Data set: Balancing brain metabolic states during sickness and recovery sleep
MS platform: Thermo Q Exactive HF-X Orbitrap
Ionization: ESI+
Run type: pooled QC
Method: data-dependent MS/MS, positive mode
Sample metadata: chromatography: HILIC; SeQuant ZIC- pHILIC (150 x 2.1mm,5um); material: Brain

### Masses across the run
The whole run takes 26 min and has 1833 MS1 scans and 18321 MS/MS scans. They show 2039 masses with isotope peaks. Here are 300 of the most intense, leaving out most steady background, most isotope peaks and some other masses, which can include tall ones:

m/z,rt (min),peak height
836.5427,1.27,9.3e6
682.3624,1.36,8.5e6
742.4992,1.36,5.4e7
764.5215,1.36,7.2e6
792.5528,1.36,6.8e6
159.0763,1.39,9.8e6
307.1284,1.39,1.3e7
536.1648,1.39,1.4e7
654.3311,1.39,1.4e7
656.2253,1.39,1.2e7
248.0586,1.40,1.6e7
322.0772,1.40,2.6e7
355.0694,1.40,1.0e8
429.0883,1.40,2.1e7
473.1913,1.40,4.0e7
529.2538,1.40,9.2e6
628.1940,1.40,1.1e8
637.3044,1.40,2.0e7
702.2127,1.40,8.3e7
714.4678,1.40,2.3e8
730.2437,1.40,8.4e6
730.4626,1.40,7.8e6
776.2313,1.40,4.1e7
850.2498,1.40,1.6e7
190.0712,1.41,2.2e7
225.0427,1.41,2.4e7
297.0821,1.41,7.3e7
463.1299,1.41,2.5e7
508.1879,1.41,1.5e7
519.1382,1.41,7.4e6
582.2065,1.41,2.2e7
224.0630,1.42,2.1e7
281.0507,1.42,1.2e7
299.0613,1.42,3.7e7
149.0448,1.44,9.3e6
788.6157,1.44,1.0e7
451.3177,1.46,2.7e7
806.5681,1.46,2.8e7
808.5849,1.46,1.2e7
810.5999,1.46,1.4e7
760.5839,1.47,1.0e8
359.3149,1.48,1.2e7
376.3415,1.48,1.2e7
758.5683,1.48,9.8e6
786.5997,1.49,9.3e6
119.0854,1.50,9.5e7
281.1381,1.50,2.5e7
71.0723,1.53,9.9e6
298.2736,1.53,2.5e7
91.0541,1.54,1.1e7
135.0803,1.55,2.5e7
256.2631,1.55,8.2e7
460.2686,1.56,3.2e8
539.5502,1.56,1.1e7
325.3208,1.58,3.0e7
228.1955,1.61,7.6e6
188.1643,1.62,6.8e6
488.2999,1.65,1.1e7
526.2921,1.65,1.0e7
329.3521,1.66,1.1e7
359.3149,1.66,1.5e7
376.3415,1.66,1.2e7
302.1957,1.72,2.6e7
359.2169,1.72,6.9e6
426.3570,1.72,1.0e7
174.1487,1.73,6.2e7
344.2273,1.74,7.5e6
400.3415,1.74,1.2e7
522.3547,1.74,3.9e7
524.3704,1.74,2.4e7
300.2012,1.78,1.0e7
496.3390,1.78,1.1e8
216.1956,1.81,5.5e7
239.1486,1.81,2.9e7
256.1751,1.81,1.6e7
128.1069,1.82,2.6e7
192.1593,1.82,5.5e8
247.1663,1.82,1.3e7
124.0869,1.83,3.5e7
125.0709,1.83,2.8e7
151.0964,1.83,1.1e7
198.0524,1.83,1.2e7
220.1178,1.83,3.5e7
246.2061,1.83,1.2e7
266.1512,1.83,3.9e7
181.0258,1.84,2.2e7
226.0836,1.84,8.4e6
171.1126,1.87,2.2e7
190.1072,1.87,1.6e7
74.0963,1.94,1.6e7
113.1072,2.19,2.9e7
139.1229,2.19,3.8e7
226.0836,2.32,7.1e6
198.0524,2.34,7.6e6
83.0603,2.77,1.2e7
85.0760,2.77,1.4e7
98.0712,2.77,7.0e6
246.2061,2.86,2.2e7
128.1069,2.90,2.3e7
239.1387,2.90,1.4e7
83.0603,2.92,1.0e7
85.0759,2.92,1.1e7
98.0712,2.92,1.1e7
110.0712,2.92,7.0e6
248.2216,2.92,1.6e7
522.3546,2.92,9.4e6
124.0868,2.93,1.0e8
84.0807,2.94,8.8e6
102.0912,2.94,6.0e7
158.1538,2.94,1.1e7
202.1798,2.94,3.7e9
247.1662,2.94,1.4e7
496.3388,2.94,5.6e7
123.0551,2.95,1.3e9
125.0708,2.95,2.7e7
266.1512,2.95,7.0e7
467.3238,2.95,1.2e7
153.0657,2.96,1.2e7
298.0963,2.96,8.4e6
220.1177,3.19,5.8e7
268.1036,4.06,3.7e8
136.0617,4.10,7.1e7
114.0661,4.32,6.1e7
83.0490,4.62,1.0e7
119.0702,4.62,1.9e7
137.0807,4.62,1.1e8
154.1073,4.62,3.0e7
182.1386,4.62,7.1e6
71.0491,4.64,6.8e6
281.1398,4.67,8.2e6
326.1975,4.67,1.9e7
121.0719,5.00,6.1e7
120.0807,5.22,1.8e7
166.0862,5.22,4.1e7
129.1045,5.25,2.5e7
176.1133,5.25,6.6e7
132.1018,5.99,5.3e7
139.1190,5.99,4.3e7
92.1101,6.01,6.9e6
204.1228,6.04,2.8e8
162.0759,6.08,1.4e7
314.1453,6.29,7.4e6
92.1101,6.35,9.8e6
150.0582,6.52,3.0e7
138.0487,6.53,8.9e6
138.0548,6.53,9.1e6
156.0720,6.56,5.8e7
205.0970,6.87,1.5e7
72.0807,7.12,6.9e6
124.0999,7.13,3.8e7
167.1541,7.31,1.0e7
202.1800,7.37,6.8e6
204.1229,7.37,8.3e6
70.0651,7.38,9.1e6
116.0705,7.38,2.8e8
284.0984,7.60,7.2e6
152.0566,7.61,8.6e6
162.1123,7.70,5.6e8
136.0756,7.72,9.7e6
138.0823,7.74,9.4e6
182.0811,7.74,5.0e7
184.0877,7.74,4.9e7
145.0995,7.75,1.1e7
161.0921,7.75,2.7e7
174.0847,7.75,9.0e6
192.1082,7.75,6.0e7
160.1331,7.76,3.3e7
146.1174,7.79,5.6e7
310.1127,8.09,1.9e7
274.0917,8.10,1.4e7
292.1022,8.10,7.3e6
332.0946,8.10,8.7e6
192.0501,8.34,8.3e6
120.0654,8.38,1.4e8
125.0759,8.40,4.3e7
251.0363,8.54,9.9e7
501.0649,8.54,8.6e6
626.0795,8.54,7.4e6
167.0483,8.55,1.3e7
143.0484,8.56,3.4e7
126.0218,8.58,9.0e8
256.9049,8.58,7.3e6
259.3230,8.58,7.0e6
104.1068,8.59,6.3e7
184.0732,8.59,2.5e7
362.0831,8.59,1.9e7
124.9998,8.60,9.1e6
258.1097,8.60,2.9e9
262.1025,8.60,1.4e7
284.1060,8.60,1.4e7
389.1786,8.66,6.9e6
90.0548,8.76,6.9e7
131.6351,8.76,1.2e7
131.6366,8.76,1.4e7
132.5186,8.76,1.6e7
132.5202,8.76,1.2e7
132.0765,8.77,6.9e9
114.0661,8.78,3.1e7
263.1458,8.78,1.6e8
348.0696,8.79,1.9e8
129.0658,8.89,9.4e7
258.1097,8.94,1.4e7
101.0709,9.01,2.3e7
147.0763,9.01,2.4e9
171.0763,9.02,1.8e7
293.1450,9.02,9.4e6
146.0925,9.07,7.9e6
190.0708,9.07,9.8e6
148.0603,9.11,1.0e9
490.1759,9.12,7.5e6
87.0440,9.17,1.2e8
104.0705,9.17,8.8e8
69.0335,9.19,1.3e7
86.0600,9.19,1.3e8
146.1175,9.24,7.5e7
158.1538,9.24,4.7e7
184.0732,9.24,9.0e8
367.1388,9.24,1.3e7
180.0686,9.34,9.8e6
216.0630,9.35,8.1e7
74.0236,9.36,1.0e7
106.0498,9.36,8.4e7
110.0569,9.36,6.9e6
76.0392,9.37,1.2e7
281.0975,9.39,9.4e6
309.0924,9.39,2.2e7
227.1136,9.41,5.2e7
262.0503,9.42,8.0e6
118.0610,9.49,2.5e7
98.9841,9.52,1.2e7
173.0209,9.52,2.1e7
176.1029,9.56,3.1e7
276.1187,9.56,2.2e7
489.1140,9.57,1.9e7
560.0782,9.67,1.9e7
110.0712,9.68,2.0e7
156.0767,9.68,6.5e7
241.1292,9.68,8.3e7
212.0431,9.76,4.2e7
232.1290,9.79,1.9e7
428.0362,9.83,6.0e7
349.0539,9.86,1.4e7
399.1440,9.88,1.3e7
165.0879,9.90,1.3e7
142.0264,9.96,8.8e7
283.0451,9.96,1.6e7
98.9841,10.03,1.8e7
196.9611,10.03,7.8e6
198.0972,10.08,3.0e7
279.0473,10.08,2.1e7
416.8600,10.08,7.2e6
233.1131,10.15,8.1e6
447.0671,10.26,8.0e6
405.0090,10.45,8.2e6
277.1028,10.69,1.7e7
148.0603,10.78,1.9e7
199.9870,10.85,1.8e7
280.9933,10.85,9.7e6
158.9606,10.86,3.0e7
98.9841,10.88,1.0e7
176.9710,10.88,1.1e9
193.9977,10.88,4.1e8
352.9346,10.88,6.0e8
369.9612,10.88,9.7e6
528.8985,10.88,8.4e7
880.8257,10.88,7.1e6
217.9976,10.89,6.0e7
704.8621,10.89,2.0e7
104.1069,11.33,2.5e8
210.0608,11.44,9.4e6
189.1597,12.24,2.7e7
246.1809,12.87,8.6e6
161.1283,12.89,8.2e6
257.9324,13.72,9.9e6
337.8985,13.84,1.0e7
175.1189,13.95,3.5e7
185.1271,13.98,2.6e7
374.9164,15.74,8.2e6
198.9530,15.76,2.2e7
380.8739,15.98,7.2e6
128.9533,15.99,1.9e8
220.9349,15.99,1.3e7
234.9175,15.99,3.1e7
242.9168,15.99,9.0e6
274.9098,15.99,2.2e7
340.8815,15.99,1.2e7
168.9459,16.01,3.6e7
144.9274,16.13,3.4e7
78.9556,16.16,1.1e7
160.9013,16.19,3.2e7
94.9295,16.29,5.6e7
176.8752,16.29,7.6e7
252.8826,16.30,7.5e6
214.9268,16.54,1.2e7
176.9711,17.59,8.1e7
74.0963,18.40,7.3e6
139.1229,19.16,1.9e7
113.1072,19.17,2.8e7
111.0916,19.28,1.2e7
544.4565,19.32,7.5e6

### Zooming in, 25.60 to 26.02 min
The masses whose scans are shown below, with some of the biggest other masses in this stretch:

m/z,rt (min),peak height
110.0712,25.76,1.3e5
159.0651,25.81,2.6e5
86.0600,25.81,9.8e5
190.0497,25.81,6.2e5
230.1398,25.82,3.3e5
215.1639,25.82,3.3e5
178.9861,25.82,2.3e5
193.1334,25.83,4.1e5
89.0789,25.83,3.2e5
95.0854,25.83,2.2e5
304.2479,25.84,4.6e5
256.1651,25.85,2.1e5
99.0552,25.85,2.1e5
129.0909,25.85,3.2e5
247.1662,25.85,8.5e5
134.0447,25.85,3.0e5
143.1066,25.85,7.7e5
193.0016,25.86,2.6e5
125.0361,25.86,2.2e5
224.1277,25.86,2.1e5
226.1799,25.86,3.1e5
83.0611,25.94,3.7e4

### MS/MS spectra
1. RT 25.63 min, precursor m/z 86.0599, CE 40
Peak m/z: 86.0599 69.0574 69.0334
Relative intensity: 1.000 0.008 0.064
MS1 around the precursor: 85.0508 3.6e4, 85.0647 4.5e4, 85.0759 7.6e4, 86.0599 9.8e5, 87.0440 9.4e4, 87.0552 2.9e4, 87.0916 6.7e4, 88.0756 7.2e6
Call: The ion is C4H8NO+. May be an in-source fragment. (p = 1.00).
Peaks:
- 69.0334 = C4H5O+ (loss of NH3)
- 86.0599 = C4H8NO+ precursor

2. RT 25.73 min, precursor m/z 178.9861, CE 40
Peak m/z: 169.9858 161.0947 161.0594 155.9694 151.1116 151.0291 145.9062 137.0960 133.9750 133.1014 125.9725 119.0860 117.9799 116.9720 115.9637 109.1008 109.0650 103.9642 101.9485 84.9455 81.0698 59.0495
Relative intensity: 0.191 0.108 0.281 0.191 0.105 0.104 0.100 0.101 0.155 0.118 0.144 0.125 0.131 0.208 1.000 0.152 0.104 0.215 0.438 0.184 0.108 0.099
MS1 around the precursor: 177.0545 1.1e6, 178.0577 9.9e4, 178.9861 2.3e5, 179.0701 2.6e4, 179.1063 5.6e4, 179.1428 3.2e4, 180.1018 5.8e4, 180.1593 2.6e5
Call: Reads as inorganic or metal-containing ion. (p = 0.80)

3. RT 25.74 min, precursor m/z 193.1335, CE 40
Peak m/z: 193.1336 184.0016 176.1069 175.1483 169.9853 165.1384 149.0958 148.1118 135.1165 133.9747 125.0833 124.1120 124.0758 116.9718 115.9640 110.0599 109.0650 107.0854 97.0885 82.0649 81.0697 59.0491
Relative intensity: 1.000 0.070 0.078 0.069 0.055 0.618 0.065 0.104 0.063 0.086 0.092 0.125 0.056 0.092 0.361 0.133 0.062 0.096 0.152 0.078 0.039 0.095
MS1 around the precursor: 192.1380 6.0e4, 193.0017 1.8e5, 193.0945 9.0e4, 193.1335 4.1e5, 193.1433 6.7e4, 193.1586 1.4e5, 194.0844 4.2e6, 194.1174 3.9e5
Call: The ion is C11H17N2O+. (p = 0.94).
Peaks:
- 59.0491 = C3H7O+ (loss of C8H10N2)
- 81.0697 = C6H9+ (loss of C5H8N2O)
- 82.0649 = C5H8N+ (loss of C6H9NO)
- 107.0854 = C8H11+ (loss of C3H6N2O)
- 109.0650 = C7H9O+ (loss of C4H8N2)
- 110.0599 = C6H8NO+ (loss of C5H9N)
- 124.0758 = C7H10NO+ (loss of C4H7N)
- 124.1120 = C8H14N+ (loss of C3H3NO)
- 135.1165 = C10H15+ (loss of CH2N2O)
- 148.1118 = C10H14N+ (loss of CH3NO)
- 149.0958 = C10H13O+ (loss of CH4N2)
- 165.1384 = C10H17N2+ (loss of CO)
- 176.1069 = C11H14NO+ (loss of NH3)
- 193.1336 = C11H17N2O+ precursor

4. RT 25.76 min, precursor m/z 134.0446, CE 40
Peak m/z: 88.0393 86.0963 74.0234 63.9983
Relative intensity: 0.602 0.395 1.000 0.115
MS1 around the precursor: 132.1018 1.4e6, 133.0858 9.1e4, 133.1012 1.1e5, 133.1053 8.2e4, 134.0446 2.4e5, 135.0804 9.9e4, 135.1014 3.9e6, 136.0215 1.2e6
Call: [M+H]+ of C4H7NO4: Aspartic acid, NC(CC(=O)O)C(=O)O. (p = 0.96). Class: Carboxylic acids and derivatives.
Candidates for C4H7NO4 [M+H]+, with the chance of each:
- 96% Aspartic acid, NC(CC(=O)O)C(=O)O
- 4% none of these
Peaks:
- 74.0234 = C2H4NO2+ (loss of C2H4O2)
- 88.0393 = C3H6NO2+ (loss of CH2O2)

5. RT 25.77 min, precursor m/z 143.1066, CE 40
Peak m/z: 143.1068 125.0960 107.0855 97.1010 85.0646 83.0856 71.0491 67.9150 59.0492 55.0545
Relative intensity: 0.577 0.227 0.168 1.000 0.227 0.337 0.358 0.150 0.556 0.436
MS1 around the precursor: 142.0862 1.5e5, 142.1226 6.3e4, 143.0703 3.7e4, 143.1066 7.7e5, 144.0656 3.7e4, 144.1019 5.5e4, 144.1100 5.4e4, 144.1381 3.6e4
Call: Ion C8H15O2+, likely [M+H]+ of C8H14O2; structure open. (p = 0.73).
Peaks:
- 55.0545 = C4H7+ (loss of C4H8O2)
- 59.0492 = C3H7O+ (loss of C5H8O)
- 71.0491 = C4H7O+ (loss of C4H8O)
- 83.0856 = C6H11+ (loss of C2H4O2)
- 85.0646 = C5H9O+ (loss of C3H6O)
- 97.1010 = C7H13+ (loss of CH2O2)
- 107.0855 = C8H11+ (loss of 2 H2O)
- 125.0960 = C8H13O+ (loss of H2O)
- 143.1068 = C8H15O2+ precursor

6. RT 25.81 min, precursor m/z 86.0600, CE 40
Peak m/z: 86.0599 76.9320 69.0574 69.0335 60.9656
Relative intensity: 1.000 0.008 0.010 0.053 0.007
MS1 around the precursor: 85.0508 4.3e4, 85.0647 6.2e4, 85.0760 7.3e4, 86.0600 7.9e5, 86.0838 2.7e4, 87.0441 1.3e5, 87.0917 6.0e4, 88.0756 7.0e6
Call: The ion is C4H8NO+. May be an in-source fragment. (p = 0.98).
Peaks:
- 69.0335 = C4H5O+ (loss of NH3)
- 86.0599 = C4H8NO+ precursor

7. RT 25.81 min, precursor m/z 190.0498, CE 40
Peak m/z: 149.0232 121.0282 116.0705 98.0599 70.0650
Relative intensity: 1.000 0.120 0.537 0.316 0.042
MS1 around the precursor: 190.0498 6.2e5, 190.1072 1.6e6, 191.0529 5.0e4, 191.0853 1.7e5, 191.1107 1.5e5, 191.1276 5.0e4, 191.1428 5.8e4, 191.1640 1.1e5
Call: Best ion formula, uncertain: C10H8NO3+. (p = 0.86) The spectrum may be mixed.
Peaks:
- 121.0282 = C7H5O2+ (loss of C3H3NO)
- 149.0232 = C8H5O3+ (loss of C2H3N)

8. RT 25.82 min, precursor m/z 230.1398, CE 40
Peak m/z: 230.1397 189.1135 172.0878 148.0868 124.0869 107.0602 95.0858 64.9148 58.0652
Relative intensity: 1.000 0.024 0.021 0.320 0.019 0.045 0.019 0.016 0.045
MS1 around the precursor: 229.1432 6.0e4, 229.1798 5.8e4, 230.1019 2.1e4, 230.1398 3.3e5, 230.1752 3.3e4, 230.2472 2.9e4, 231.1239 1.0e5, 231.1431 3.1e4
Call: The ion is C12H16N5+. (p = 1.00). Class: Diazines.
Peaks:
- 58.0652 = C3H8N+ (loss of C9H8N4)
- 95.0858 = C7H11+ (loss of C5H5N5)
- 107.0602 = C6H7N2+ (loss of C6H9N3)
- 124.0869 = C6H10N3+ (loss of C6H6N2)
- 148.0868 = C8H10N3+ (loss of C4H6N2)
- 189.1135 = C10H13N4+ (loss of C2H3N)
- 230.1397 = C12H16N5+ precursor

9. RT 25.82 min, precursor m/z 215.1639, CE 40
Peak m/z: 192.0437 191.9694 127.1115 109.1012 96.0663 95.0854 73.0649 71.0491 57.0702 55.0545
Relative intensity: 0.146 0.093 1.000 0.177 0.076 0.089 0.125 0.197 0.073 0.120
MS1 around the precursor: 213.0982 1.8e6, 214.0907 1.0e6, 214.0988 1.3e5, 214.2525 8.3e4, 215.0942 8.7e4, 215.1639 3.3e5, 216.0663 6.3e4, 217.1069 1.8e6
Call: The ion is C12H23O3+. (p = 0.96).
Peaks:
- 55.0545 = C4H7+ (loss of C8H16O3)
- 57.0702 = C4H9+ (loss of C8H14O3)
- 71.0491 = C4H7O+ (loss of C8H16O2)
- 73.0649 = C4H9O+ (loss of C8H14O2)
- 95.0854 = C7H11+ (loss of C5H12O3)
- 109.1012 = C8H13+ (loss of C4H10O3)
- 127.1115 = C8H15O+ (loss of C4H8O2)

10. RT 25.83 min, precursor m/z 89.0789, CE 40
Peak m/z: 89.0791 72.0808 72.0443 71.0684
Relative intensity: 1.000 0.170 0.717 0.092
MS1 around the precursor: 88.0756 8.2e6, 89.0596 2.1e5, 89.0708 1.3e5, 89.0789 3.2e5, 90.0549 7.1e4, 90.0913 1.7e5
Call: Ion C4H10NO+, likely [M+H]+ of C4H9NO; structure open. What was isolated is the M+1 isotope of that ion. (p = 0.93) The spectrum may be mixed.

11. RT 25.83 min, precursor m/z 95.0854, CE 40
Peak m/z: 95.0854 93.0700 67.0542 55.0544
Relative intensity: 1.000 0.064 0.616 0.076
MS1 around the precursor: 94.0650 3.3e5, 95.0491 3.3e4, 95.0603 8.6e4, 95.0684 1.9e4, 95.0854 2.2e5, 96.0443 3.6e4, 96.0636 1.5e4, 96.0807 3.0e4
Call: The ion is C7H11+. (p = 0.99).
Peaks:
- 55.0544 = C4H7+ (loss of C3H4)
- 67.0542 = C5H7+ (loss of C2H4)
- 95.0854 = C7H11+ precursor

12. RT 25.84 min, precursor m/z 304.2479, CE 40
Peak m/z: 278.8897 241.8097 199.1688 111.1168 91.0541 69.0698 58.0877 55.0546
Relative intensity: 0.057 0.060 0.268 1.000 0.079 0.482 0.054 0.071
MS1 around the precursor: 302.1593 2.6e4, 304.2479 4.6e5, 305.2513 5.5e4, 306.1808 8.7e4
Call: The ion is C16H34NO4+. (p = 1.00). Class: Carboxylic acids and derivatives.
Peaks:
- 55.0546 = C4H7+
- 69.0698 = C5H9+
- 91.0541 = C7H7+
- 111.1168 = C8H15+ (loss of C8H19NO4)
- 199.1688 = C12H23O2+ (loss of C4H11NO2)

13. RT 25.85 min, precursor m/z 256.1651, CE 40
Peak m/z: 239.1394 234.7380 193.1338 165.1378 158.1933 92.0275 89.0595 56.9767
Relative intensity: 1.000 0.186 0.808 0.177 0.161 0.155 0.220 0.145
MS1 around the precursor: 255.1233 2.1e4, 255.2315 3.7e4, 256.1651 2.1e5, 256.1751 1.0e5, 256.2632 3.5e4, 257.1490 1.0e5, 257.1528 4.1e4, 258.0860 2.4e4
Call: Ion C12H22N3O3+, likely [M+NH4]+ of C12H18N2O3; structure open. (p = 0.89).
Peaks:
- 165.1378 = C10H17N2+ (loss of C2H5NO3)
- 193.1338 = C11H17N2O+ (loss of CH5NO2)
- 239.1394 = C12H19N2O3+ (loss of NH3)

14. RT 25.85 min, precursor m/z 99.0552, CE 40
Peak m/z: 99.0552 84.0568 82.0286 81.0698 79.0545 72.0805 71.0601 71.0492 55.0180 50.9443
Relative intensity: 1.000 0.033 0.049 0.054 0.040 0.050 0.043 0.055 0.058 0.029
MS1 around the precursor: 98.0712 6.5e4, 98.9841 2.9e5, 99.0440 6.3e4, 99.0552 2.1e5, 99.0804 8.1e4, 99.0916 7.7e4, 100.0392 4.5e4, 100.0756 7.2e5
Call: Ion C4H7N2O+, likely [M+H]+ of C4H6N2O; structure open. The spectrum may be mixed.

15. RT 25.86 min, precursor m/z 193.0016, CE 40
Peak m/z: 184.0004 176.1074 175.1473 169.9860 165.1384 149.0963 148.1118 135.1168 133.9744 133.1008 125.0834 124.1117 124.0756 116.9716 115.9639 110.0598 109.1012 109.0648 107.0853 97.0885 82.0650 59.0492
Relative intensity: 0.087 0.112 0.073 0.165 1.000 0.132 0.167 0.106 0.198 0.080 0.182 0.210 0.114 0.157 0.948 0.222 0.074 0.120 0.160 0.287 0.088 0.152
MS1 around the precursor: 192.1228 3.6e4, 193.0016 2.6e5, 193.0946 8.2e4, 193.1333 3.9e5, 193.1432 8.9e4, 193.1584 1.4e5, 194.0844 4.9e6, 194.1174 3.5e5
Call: Unassigned. The spectrum may be mixed.

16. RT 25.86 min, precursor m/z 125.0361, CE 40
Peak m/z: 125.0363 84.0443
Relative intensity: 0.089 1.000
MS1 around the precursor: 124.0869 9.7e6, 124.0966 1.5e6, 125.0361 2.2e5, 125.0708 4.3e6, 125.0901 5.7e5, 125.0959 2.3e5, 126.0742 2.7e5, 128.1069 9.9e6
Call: Best ion formula, uncertain: C5H10KO+. This ion alone may not settle the call. The spectrum may be mixed.

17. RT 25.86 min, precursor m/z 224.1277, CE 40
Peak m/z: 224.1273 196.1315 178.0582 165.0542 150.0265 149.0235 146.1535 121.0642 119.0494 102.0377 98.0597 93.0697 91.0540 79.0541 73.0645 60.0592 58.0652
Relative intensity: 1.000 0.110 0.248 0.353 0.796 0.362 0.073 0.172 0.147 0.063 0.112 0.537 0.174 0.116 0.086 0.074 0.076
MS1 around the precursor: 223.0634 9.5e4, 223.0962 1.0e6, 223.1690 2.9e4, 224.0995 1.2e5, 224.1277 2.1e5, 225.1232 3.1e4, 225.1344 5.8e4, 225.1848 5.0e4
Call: Best ion formula, uncertain: C12H18NO3+. (p = 0.85).
Peaks:
- 58.0652 = C3H8N+ (loss of C9H10O3)
- 73.0645 = C4H9O+ (loss of C8H9NO2)
- 79.0541 = C6H7+ (loss of C6H11NO3)
- 91.0540 = C7H7+ (loss of C5H11NO3)
- 93.0697 = C7H9+ (loss of C5H9NO3)
- 98.0597 = C5H8NO+ (loss of C7H10O2)
- 119.0494 = C8H7O+ (loss of C4H11NO2)
- 121.0642 = C8H9O+ (loss of C4H9NO2)
- 165.0542 = C9H9O3+ (loss of C3H9N)
- 224.1273 = C12H18NO3+ precursor

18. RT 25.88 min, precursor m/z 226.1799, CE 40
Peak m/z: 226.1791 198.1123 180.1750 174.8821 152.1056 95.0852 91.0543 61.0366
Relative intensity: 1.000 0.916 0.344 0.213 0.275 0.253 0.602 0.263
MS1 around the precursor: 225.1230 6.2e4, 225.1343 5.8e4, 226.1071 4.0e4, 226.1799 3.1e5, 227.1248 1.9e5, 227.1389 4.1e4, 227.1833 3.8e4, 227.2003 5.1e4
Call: Best ion formula, uncertain: C13H24NO2+.

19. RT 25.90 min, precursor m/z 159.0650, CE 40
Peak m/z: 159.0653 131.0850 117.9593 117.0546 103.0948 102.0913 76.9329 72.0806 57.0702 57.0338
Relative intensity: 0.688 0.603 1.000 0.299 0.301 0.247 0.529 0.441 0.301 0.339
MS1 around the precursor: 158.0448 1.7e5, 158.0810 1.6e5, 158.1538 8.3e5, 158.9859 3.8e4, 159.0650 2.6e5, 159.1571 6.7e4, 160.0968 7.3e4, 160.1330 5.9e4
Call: Best ion formula, uncertain: C7H11O4+. May be an in-source fragment.

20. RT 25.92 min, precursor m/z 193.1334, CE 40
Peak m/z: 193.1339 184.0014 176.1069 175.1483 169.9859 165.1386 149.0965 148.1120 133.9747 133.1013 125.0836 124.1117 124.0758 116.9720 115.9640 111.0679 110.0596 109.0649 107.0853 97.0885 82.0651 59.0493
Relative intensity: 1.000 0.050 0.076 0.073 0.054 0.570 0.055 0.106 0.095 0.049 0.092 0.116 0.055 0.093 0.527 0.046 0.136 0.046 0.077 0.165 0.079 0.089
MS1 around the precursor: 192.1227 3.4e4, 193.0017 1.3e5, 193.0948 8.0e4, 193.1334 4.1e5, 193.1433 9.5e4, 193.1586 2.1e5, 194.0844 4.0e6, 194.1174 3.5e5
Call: The ion is C11H17N2O+. (p = 0.94).
Peaks:
- 59.0493 = C3H7O+ (loss of C8H10N2)
- 82.0651 = C5H8N+ (loss of C6H9NO)
- 107.0853 = C8H11+ (loss of C3H6N2O)
- 109.0649 = C7H9O+ (loss of C4H8N2)
- 110.0596 = C6H8NO+ (loss of C5H9N)
- 124.0758 = C7H10NO+ (loss of C4H7N)
- 124.1117 = C8H14N+ (loss of C3H3NO)
- 133.1013 = C10H13+ (loss of CH4N2O)
- 148.1120 = C10H14N+ (loss of CH3NO)
- 149.0965 = C10H13O+ (loss of CH4N2)
- 165.1386 = C10H17N2+ (loss of CO)
- 176.1069 = C11H14NO+ (loss of NH3)
- 193.1339 = C11H17N2O+ precursor

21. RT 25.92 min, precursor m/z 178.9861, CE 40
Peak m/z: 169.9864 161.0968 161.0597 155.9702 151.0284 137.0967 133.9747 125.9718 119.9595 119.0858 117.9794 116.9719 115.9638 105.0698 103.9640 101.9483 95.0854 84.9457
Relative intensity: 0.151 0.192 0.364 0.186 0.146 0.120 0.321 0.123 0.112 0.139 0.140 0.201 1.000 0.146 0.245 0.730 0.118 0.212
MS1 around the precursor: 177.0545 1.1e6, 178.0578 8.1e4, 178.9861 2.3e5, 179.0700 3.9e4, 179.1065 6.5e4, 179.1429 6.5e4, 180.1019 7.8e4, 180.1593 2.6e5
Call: Reads as inorganic or metal-containing ion. (p = 0.80)

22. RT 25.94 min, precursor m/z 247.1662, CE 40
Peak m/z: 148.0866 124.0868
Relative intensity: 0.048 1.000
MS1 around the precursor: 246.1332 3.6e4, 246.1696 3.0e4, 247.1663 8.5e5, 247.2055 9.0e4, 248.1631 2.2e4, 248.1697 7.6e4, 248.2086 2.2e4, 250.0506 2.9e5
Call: Best ion formula, uncertain: C12H19N6+. (p = 0.74).
Peaks:
- 124.0868 = C6H10N3+ (loss of C6H9N3)
- 148.0866 = C8H10N3+ (loss of C4H9N3)

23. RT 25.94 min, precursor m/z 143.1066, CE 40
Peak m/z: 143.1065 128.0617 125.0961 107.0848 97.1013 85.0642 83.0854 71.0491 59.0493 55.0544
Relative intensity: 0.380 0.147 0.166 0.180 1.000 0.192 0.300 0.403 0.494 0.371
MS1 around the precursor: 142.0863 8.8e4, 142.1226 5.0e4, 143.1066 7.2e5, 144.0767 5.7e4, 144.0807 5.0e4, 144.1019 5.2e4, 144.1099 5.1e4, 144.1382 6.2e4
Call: Ion C8H15O2+, likely [M+H]+ of C8H14O2; structure open. (p = 0.73).
Peaks:
- 55.0544 = C4H7+ (loss of C4H8O2)
- 59.0493 = C3H7O+ (loss of C5H8O)
- 71.0491 = C4H7O+ (loss of C4H8O)
- 83.0854 = C6H11+ (loss of C2H4O2)
- 85.0642 = C5H9O+ (loss of C3H6O)
- 97.1013 = C7H13+ (loss of CH2O2)
- 107.0848 = C8H11+ (loss of 2 H2O)
- 125.0961 = C8H13O+ (loss of H2O)
- 143.1065 = C8H15O2+ precursor

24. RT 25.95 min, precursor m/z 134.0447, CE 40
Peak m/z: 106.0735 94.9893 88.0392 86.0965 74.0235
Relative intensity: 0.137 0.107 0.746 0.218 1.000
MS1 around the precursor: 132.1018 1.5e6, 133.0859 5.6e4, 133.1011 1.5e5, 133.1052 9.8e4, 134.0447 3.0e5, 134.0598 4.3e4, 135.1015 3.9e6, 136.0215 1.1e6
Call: [M+H]+ of C4H7NO4: Aspartic acid, NC(CC(=O)O)C(=O)O. (p = 0.96). Class: Carboxylic acids and derivatives.
Candidates for C4H7NO4 [M+H]+, with the chance of each:
- 96% Aspartic acid, NC(CC(=O)O)C(=O)O
- 4% none of these
Peaks:
- 74.0235 = C2H4NO2+ (loss of C2H4O2)
- 88.0392 = C3H6NO2+ (loss of CH2O2)

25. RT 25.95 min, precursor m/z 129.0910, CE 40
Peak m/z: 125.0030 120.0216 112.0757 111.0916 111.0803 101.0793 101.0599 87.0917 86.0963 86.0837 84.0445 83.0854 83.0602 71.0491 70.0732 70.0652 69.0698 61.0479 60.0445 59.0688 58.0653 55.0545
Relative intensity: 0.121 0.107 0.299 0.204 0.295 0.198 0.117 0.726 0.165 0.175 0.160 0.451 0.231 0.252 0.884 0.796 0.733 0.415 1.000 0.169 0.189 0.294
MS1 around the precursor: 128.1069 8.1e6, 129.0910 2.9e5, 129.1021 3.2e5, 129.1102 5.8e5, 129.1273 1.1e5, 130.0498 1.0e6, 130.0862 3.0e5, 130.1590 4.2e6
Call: Mass differences fit CH2O2 to 83.0854, C2H4O2 to 69.0698. Low-mass fragments fit 111.0803 C7H11O+, 101.0599 C5H9O2+, 87.0917 C4H11N2+, 84.0445 C4H6NO+, 83.0854 C6H11+, 83.0602 C4H7N2+, 71.0491 C4H7O+, 70.0652 C4H8N+, 69.0698 C5H9+, 60.0445 C2H6NO+, 58.0653 C3H8N+, 55.0545 C4H7+. Possible markers: 84.0445 (glutamate or glutamine fragment), 70.0652 (proline immonium). The spectrum may be mixed.

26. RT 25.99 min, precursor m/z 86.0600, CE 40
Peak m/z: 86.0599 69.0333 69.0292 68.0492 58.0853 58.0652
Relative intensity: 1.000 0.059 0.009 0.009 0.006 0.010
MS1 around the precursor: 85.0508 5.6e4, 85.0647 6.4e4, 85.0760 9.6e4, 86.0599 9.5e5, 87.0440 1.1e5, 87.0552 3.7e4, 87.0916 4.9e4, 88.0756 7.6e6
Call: The ion is C4H8NO+. (p = 1.00).
Peaks:
- 58.0652 = C3H8N+ (loss of CO)
- 68.0492 = C4H6N+ (loss of H2O)
- 69.0333 = C4H5O+ (loss of NH3)
- 86.0599 = C4H8NO+ precursor

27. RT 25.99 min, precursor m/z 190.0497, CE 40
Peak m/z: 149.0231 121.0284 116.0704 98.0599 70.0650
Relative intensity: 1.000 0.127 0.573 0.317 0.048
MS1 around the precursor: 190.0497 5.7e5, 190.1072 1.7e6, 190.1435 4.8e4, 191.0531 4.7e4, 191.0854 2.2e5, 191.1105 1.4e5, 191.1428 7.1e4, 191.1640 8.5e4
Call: Best ion formula, uncertain: C10H8NO3+. (p = 0.86) The spectrum may be mixed.
Peaks:
- 121.0284 = C7H5O2+ (loss of C3H3NO)
- 149.0231 = C8H5O3+ (loss of C2H3N)

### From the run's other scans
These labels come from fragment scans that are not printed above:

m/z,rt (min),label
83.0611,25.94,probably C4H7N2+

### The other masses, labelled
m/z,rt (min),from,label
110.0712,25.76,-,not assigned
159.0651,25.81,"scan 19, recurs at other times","tentatively C7H11O4+ (perhaps background, or a peak's tail)"
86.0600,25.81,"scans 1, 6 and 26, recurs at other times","C4H8NO+ (perhaps background, or a peak's tail)"
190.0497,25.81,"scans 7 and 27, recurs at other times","tentatively C10H8NO3+ (the spectrum may be mixed) (perhaps background, or a peak's tail)"
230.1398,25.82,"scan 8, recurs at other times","C12H16N5+ (perhaps background, or a peak's tail)"
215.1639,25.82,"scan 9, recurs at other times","C12H23O3+ (perhaps background, or a peak's tail)"
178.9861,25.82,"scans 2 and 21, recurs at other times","probably an inorganic or metal-containing ion (perhaps background, or a peak's tail)"
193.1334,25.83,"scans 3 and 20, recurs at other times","C11H17N2O+ (perhaps background, or a peak's tail)"
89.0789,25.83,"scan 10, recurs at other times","perhaps an isotope peak of C4H10NO+ (perhaps background, or a peak's tail)"
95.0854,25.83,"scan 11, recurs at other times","C7H11+ (perhaps background, or a peak's tail)"
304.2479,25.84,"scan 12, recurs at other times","C16H34NO4+ (perhaps background, or a peak's tail)"
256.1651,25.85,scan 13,probably C12H18N2O3 [M+NH4]+
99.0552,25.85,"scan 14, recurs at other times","probably C4H6N2O [M+H]+ (the spectrum may be mixed) (perhaps background, or a peak's tail)"
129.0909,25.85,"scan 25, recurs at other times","not assigned (perhaps background, or a peak's tail)"
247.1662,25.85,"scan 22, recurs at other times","tentatively C12H19N6+ (perhaps background, or a peak's tail)"
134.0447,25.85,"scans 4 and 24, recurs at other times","Aspartic acid, C4H7NO4 [M+H]+ (perhaps background, or a peak's tail)"
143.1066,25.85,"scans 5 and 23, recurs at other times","probably C8H14O2 [M+H]+ (perhaps background, or a peak's tail)"
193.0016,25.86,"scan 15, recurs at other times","not assigned (perhaps background, or a peak's tail)"
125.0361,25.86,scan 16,tentatively C5H10KO+ (the spectrum may be mixed)
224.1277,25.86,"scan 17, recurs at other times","tentatively C12H18NO3+ (perhaps background, or a peak's tail)"
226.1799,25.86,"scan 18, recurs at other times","tentatively C13H24NO2+ (perhaps background, or a peak's tail)"